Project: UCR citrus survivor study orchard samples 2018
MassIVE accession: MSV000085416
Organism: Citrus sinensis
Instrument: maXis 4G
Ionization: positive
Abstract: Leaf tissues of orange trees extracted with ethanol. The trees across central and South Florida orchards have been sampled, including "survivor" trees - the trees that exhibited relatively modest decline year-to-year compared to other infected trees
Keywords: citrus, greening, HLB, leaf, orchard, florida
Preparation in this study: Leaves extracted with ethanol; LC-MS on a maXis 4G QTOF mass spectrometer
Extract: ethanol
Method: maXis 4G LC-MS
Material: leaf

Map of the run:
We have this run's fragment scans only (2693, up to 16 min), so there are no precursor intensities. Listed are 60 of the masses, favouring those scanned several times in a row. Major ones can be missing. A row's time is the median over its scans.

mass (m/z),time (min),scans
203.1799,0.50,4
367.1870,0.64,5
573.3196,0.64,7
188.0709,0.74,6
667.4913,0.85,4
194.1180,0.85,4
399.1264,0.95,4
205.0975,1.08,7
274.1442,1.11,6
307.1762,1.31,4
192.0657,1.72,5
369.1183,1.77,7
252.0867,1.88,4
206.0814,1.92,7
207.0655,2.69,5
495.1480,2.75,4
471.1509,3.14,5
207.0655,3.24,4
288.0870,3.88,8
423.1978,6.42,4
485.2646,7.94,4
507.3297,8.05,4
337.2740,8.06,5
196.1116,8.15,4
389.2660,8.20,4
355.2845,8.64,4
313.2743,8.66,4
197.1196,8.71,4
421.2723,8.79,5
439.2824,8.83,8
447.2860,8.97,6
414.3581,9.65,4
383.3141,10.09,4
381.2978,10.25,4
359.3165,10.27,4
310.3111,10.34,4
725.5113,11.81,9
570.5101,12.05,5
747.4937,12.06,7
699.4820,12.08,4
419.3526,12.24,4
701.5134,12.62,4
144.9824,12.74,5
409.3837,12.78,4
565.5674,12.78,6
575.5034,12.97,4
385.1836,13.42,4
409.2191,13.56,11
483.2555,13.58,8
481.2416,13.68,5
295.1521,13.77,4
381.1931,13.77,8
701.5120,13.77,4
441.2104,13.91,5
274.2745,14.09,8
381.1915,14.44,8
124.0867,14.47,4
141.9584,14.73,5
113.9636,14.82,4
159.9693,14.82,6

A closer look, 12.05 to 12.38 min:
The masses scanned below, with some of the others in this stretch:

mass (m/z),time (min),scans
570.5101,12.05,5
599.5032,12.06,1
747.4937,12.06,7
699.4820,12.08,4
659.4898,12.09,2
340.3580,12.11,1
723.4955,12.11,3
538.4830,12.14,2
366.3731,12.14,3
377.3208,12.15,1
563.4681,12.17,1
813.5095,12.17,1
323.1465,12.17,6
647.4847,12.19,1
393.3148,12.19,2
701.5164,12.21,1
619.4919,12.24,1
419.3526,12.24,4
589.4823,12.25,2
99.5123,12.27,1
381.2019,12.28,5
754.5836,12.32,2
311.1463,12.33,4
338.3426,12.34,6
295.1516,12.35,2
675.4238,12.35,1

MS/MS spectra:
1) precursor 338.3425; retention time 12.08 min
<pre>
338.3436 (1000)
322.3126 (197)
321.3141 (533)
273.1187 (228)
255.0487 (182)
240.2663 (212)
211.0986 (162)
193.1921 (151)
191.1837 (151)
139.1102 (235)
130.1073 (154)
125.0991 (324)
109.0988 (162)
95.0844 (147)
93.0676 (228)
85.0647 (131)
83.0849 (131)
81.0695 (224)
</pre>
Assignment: Tentative composition C22H44NO+.

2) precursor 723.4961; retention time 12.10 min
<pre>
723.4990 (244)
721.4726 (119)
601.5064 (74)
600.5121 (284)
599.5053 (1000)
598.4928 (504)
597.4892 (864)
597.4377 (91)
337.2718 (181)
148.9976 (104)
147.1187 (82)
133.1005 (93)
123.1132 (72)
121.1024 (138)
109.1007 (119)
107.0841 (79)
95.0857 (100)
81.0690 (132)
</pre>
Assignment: C41H72O8P+; most likely C41H71O8P as [M+H]+. No structure assigned. This scan alone may not settle the call.
Annotated peaks:
81.0690 C6H9+
95.0857 C7H11+
109.1007 C8H13+
133.1005 C10H13+
597.4892 C39H65O4+
599.5053 C39H67O4+
600.5121 C39H68O4+•
723.4990 C41H72O8P+ (precursor)
Possible structures for C41H71O8P [M+H]+ (probability):
CCC=CCC=CCC=CCCCCCCCC(=O)OC(COC(=O)CCCCCCCC=CCC=CCCCCC)COP(=O)(O)OCC (26%)
none of these (74%)

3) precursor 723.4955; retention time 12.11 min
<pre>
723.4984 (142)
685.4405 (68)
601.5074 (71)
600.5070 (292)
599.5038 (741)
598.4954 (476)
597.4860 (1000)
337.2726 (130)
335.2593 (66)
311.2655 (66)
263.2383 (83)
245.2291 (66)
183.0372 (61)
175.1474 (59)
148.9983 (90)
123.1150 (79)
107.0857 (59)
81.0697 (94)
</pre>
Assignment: C41H72O8P+; most likely C41H71O8P as [M+H]+. No structure assigned. This scan alone may not settle the call.
Annotated peaks:
81.0697 C6H9+
107.0857 C8H11+
175.1474 C13H19+
335.2593 C21H35O3+
337.2726 C21H37O3+
598.4954 C39H66O4+•
599.5038 C39H67O4+
723.4984 C41H72O8P+ (precursor)
Possible structures for C41H71O8P [M+H]+ (probability):
CCC=CCC=CCC=CCCCCCCCC(=O)OC(COC(=O)CCCCCCCC=CCC=CCCCCC)COP(=O)(O)OCC (26%)
none of these (74%)

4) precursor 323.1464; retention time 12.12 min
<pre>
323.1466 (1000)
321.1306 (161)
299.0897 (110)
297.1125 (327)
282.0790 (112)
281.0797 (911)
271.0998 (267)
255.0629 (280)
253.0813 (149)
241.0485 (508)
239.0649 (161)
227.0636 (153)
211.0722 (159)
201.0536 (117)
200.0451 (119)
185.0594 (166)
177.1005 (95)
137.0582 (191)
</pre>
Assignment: No confident formula. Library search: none.

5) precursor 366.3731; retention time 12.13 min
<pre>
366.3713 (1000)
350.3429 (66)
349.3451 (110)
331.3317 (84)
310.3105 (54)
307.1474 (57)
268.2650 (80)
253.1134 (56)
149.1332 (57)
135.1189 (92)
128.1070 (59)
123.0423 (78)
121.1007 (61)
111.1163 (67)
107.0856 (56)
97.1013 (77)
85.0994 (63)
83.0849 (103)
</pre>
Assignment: The ion is C24H48NO+.

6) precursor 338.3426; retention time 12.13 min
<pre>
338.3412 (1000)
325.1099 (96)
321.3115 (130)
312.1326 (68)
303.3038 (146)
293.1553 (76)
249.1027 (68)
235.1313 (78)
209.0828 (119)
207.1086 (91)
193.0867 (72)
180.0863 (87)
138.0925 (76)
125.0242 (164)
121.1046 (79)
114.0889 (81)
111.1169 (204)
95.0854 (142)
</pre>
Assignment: Tentative composition C22H44NO+.

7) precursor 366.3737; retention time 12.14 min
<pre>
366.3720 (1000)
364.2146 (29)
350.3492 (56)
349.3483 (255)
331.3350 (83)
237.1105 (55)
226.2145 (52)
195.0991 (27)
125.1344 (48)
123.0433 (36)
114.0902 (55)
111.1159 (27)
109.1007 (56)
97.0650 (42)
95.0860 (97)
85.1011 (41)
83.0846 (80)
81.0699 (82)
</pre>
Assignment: The ion is C24H48NO+.

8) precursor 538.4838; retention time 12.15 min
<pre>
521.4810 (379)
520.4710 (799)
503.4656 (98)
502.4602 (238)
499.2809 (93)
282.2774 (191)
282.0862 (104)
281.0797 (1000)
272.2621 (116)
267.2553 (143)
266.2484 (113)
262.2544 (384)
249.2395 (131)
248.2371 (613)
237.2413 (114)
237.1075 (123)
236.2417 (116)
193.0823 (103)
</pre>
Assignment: The ion is C33H64NO4+.

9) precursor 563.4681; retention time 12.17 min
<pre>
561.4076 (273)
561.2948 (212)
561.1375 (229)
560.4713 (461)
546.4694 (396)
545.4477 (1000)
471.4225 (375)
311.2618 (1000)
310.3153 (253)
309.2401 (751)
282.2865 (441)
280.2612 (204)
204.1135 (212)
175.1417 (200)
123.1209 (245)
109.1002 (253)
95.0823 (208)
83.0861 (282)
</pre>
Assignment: Fragments with one fitting formula: 83.0861 C6H11+. No confident formula. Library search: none.

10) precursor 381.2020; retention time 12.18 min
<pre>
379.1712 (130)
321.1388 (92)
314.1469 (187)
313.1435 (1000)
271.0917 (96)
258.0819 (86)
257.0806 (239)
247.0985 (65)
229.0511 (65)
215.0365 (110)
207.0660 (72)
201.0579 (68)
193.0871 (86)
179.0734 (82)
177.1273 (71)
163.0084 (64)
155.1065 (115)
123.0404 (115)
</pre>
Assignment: Tentative composition C22H30NaO4+. This scan alone may not settle the call.

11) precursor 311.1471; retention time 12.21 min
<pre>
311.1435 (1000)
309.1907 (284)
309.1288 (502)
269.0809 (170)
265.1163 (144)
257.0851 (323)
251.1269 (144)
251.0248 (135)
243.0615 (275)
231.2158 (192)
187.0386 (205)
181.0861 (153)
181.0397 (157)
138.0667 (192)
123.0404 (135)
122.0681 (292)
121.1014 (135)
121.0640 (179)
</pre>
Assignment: Mass differences fit C2H4O2 to 251.1269. Fragments with one fitting formula: 121.1014 C9H13+. No confident formula. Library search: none.

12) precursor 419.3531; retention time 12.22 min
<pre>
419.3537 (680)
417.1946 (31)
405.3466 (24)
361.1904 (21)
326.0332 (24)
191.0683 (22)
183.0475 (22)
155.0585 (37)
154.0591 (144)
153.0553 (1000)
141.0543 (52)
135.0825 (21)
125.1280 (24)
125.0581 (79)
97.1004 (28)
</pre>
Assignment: The ion is C27H47O3+. This scan alone may not settle the call.
Annotated peaks:
141.0543 C7H9O3+
153.0553 C8H9O3+
419.3537 C27H47O3+ (precursor)

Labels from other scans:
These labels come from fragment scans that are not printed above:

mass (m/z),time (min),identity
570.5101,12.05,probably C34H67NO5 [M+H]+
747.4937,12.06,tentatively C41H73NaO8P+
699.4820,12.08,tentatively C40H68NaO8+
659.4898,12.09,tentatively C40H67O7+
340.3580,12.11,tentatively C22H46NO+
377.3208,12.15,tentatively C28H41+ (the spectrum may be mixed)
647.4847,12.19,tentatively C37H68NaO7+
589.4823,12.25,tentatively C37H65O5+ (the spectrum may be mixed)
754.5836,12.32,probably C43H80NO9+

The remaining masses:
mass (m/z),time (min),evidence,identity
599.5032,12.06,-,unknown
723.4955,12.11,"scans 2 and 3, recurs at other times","probably C41H71O8P [M+H]+ (perhaps background, or a peak's tail)"
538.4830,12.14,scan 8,probably C33H64NO4+
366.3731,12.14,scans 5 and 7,probably C24H48NO+
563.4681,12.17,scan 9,unknown
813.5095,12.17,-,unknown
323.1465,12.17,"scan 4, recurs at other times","unknown (perhaps background, or a peak's tail)"
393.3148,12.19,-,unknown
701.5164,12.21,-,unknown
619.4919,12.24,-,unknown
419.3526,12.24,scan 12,probably C27H47O3+
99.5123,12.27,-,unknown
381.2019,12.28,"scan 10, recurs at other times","tentatively C22H30NaO4+ (perhaps background, or a peak's tail)"
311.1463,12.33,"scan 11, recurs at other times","unknown (perhaps background, or a peak's tail)"
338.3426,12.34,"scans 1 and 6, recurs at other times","tentatively C22H44NO+ (perhaps background, or a peak's tail)"
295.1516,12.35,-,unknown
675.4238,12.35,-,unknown